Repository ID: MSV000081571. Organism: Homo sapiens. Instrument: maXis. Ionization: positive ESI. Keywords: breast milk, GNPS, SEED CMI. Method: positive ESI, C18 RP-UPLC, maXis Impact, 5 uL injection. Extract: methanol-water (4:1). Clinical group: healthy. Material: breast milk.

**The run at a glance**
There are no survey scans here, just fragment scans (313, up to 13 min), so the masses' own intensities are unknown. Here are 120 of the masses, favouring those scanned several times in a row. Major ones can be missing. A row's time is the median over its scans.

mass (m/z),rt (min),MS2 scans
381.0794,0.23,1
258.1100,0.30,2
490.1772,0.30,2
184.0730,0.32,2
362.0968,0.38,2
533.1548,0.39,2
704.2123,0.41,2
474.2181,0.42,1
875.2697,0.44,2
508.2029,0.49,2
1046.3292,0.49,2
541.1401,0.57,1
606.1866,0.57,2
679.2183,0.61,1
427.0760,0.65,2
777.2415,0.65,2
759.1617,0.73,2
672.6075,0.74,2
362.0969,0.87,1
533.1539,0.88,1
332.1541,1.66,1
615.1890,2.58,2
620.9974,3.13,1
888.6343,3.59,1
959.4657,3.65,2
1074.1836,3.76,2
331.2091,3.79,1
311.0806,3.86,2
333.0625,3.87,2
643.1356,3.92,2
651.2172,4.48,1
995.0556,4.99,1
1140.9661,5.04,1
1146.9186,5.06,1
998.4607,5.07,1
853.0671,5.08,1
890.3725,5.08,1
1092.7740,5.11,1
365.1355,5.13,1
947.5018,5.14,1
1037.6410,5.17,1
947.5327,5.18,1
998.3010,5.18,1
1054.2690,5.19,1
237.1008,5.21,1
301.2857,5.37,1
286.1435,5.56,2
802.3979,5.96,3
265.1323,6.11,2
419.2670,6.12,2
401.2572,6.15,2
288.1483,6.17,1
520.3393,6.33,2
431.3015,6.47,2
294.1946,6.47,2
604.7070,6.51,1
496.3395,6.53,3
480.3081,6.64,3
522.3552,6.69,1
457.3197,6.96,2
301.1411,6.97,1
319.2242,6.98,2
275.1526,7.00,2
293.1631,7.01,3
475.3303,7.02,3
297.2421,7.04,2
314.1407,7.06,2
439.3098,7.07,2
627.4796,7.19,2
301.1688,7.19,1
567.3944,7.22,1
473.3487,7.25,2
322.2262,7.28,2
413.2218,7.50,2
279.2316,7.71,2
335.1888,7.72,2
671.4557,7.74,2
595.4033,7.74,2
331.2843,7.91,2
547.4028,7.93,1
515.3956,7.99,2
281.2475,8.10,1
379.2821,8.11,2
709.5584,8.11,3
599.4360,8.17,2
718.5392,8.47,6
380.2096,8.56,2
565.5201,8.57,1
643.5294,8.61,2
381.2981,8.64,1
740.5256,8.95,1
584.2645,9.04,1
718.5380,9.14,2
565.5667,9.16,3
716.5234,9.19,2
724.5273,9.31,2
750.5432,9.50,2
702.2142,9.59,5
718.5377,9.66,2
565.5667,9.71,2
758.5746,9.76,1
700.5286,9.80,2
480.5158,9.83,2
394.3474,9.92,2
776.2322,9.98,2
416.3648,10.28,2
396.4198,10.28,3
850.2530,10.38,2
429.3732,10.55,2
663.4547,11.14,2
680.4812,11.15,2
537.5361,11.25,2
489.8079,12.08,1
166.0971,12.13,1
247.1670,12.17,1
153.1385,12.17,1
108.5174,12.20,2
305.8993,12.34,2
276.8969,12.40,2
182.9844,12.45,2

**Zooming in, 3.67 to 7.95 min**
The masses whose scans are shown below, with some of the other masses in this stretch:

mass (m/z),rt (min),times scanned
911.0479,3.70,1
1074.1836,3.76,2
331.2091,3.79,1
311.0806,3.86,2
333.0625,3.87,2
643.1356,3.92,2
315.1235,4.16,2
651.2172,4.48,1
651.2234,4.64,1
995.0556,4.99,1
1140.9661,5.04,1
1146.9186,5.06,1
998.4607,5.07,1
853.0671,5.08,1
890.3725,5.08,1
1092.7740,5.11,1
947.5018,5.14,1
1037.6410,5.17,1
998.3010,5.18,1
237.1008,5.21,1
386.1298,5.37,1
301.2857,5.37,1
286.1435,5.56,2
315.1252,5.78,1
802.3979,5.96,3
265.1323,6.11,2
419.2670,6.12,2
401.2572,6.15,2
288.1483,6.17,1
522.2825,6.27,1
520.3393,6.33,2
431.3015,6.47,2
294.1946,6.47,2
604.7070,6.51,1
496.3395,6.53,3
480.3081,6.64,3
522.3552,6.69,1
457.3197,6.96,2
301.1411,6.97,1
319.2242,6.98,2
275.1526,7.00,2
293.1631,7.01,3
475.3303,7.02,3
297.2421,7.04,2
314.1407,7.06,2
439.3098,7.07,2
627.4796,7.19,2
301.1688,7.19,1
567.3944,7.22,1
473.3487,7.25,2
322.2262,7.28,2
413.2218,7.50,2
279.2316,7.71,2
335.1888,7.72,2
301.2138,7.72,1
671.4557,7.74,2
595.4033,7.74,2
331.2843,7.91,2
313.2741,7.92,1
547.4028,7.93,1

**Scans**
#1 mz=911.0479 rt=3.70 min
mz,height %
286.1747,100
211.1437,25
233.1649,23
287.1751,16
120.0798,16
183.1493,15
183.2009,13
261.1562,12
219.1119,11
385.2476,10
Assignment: No formula scored well. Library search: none.

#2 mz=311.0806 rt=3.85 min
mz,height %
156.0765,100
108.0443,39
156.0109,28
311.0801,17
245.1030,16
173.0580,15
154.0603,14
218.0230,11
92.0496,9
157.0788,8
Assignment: [M+H]+ of C12H14N4O4S, probably Sulfadimethoxine, COc1cc(NS(=O)(=O)c2ccc(N)cc2)nc(OC)n1. (p = 0.78).
Structure candidates for C12H14N4O4S [M+H]+, most likely first:
Sulfadimethoxine, COc1cc(NS(=O)(=O)c2ccc(N)cc2)nc(OC)n1, p=78%
sulphamoprine, COc1cc(OC)nc(NS(=O)(=O)c2ccc(N)cc2)n1, p=9%
Sulfadoxine, COc1ncnc(NS(=O)(=O)c2ccc(N)cc2)c1OC, p=5%
none of these, p=8%
Peaks:
92.0496: C6H6N+
108.0443: C6H6NO+
154.0603: C6H8N3O2+
156.0109: C6H6NO2S+
156.0765: C6H10N3O2+
173.0580: C9H7N3O+•
218.0230: C6H8N3O4S+
245.1030: C12H13N4O2+
311.0801: C12H15N4O4S+ precursor

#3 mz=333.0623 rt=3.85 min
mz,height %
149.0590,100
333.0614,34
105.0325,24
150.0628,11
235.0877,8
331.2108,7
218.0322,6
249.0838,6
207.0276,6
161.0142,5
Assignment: Comes out with scan 2, and the two masses fit one molecule, C12H14N4O4S, as [M+H]+ there and [M+Na]+ here. [M+Na]+ of C12H14N4O4S, probably Sulfadimethoxine, COc1cc(NS(=O)(=O)c2ccc(N)cc2)nc(OC)n1. This ion alone may not settle the call. (p = 0.74).
Peaks:
149.0590: C9H9O2+
161.0142: C6H6N2NaS+
333.0614: C12H14N4NaO4S+ precursor

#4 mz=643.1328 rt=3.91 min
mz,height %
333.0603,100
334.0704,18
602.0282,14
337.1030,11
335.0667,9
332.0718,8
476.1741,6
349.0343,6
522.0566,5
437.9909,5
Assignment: Appears at about the same time as scan 2, and the two masses fit one molecule, C12H14N4O4S, as [M+H]+ there and [2M+Na]+ here. So this ion is probably C24H28N8NaO8S2+.

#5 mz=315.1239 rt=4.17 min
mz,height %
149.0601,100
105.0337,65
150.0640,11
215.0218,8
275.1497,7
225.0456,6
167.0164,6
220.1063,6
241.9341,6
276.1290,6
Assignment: Likely Diethylene glycol dibenzoate, O=C(OCCOCCOC(=O)c1ccccc1)c1ccccc1 or a close isomer (C18H18O5, [M+H]+). (p = 0.85).
Structure candidates for C18H18O5 [M+H]+, most likely first:
Diethylene glycol dibenzoate, O=C(OCCOCCOC(=O)c1ccccc1)c1ccccc1, p=44%
none of these, p=56%
Peaks:
105.0337: C7H5O+
149.0601: C9H9O2+

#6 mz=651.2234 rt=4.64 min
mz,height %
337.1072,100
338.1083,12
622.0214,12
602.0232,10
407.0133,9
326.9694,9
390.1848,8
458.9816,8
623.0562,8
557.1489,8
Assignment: Tentative composition C36H36NaO10+. This scan alone may not settle the call. (p = 0.55).
Peaks:
337.1072: C20H17O5+

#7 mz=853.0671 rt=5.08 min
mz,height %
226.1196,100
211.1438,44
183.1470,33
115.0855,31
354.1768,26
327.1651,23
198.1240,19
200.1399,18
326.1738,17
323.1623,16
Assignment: No formula scored well. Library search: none.

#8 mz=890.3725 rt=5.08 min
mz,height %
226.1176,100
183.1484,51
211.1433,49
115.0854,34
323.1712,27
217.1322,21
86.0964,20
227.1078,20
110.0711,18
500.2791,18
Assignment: Low-mass fragments fit 110.0711 C5H8N3+, 86.0964 C5H12N+. No formula scored well. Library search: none.

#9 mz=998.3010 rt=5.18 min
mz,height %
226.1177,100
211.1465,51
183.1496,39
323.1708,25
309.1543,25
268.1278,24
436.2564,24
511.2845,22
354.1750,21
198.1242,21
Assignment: No formula scored well. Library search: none.

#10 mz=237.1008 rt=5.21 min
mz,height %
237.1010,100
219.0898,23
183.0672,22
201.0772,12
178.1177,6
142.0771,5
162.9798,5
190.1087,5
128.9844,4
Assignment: Tentative composition C15H13N2O+. This scan alone may not settle the call.

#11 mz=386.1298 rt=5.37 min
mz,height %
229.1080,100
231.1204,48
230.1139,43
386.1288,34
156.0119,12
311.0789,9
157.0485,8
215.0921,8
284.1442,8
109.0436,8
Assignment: Ion C18H20N5O3S+, likely [M+H]+ of C18H19N5O3S; structure open. This scan alone may not settle the call. (p = 0.72).
Structure candidates for C18H19N5O3S [M+H]+, most likely first:
COc1ccc(C)c(Nc2nccnc2NS(=O)(=O)c2cccc(N)c2)c1, p=13%
none of these, p=87%
Peaks:
109.0436: C2H9N2OS+
156.0119: C6H6NO2S+
215.0921: C11H11N4O+
229.1080: C12H13N4O+
231.1204: C15H19S+
386.1288: C18H20N5O3S+ precursor

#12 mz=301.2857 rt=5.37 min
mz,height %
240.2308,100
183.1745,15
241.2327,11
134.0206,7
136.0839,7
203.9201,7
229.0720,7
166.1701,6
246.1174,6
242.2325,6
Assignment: Tentative composition C17H37N2O2+. This scan alone may not settle the call.

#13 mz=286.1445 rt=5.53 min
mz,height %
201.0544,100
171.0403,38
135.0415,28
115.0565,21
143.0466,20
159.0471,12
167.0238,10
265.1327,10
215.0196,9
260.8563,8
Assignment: Ion formula C17H20NO3+; adduct and structure open. This scan alone may not settle the call. Some main peaks are unassigned, so the spectrum may be mixed.

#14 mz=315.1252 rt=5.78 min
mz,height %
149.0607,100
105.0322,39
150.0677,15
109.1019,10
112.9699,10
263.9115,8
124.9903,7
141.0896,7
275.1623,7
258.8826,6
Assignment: Low-mass fragments fit 109.1019 C8H13+. No formula scored well. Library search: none.

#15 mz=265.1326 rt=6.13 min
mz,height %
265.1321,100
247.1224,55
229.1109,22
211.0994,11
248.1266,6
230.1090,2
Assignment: Tentative composition C17H17N2O+. This scan alone may not settle the call. (p = 0.72).
Peaks:
211.0994: C14H13NO+•
247.1224: C17H15N2+
265.1321: C17H17N2O+ precursor

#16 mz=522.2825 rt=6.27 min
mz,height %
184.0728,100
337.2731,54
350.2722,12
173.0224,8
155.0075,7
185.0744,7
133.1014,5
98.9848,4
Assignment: Tentatively the lipid LPS 18:2 (C24H44NO9P, [M+H]+). (p = 0.63).
Peaks:
98.9848: H4O4P+
133.1014: C10H13+
184.0728: C5H15NO4P+
337.2731: C21H37O3+

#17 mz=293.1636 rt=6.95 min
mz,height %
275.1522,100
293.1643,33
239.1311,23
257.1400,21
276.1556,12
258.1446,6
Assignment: Mass differences fit H2O to 275.1522, 3 H2O to 239.1311. No formula scored well. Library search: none.

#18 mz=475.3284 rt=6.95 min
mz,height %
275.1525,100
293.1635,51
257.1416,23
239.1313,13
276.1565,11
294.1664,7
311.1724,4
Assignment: Candidate ion formulas, none certain: C26H43N4O4+ 0.12; C29H44N2NaO2+ 0.09. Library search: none.

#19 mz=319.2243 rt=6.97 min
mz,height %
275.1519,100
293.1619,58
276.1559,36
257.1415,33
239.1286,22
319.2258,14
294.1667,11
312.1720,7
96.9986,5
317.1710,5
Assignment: Ion formula C18H32NaO3+; adduct and structure open. This ion alone may not settle the call. Some main peaks are unassigned, so the spectrum may be mixed.

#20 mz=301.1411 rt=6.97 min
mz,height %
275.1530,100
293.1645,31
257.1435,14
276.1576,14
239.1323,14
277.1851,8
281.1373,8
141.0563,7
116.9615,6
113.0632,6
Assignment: Ion formula C16H22NaO4+; adduct and structure open. This ion alone may not settle the call. Some main peaks are unassigned, so the spectrum may be mixed.

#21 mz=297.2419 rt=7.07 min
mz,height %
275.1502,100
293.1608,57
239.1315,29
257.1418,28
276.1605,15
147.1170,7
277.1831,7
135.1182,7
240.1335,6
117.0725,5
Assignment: Tentative composition C18H33O3+. This scan alone may not settle the call. Some main peaks are unassigned, so the spectrum may be mixed.

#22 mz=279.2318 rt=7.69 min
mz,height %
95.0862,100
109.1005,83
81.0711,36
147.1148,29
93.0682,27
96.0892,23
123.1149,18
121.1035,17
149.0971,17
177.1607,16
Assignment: Ion formula C18H31O2+; adduct and structure open. This scan alone may not settle the call. (p = 0.97).
Peaks:
95.0862: C7H11+
109.1005: C8H13+

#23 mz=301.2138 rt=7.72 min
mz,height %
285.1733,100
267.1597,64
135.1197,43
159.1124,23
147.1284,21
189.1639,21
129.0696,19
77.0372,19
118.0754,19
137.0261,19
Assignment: Tentative composition C18H30NaO2+. This scan alone may not settle the call. Some main peaks are unassigned, so the spectrum may be mixed.

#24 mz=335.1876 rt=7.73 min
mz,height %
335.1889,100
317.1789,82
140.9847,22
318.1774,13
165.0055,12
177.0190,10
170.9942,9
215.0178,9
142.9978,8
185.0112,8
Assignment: Candidate ion formulas, none certain: C16H31O5S+ 0.13. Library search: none.

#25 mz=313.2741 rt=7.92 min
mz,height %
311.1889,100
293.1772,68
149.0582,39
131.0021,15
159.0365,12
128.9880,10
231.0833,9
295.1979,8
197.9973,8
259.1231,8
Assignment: Tentative composition C19H37O3+. This ion alone may not settle the call. Some main peaks are unassigned, so the spectrum may be mixed.

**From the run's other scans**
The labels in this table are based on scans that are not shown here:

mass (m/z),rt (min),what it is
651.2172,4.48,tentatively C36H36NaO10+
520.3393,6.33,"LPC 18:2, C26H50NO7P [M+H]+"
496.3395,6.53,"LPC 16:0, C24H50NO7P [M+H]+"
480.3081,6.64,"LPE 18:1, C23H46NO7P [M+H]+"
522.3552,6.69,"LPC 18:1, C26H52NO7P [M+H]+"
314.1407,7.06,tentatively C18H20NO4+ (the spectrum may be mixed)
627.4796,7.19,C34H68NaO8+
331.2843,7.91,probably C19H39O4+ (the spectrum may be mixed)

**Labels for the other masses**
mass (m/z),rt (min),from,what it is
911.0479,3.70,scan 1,unknown
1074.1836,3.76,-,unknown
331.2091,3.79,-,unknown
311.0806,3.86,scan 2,"likely Sulfadimethoxine, C12H14N4O4S [M+H]+, often an added standard"
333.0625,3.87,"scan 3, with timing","probably [M+Na]+ of the molecule that gives 311.0806 (likely Sulfadimethoxine), often an added standard"
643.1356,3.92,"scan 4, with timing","probably [2M+Na]+ of the molecule that gives 311.0806 (likely Sulfadimethoxine), often an added standard"
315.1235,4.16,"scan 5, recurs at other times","likely Diethylene glycol dibenzoate or an isomer, C18H18O5 [M+H]+, usually a lab contaminant (perhaps background, or a peak's tail)"
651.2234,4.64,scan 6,tentatively C36H36NaO10+
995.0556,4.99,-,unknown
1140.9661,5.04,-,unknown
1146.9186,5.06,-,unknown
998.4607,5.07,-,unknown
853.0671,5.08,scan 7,unknown
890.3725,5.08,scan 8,unknown
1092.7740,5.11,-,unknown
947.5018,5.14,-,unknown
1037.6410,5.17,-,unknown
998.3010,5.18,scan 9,unknown
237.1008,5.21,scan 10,tentatively C15H13N2O+
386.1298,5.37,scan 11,probably C18H19N5O3S [M+H]+
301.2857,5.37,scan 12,tentatively C17H37N2O2+
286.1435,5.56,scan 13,probably C17H20NO3+ (the spectrum may be mixed)
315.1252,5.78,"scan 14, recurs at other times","unknown (perhaps background, or a peak's tail)"
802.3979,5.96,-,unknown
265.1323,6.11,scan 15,tentatively C17H17N2O+
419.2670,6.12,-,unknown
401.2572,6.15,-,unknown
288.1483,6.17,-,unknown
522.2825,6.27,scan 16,"tentatively LPS 18:2, C24H44NO9P [M+H]+"
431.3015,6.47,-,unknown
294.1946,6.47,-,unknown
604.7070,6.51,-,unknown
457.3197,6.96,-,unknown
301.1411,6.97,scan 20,probably C16H22NaO4+ (the spectrum may be mixed)
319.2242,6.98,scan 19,probably C18H32NaO3+ (the spectrum may be mixed)
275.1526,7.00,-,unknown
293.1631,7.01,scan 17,unknown
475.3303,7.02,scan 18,unknown
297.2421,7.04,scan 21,tentatively C18H33O3+ (the spectrum may be mixed)
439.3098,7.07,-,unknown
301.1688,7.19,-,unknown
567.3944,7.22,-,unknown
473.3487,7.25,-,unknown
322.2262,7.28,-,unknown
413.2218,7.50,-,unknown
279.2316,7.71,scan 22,probably C18H31O2+
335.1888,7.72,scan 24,unknown
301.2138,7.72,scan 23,tentatively C18H30NaO2+ (the spectrum may be mixed)
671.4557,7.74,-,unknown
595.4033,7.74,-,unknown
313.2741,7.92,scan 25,tentatively C19H37O3+ (the spectrum may be mixed)
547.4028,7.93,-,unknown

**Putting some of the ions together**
- At 3.86 min, 3 masses probably come from one molecule, likely Sulfadimethoxine (C12H14N4O4S), often an added standard: 311.0806 [M+H]+, 333.0625 [M+Na]+ and 643.1356 [2M+Na]+.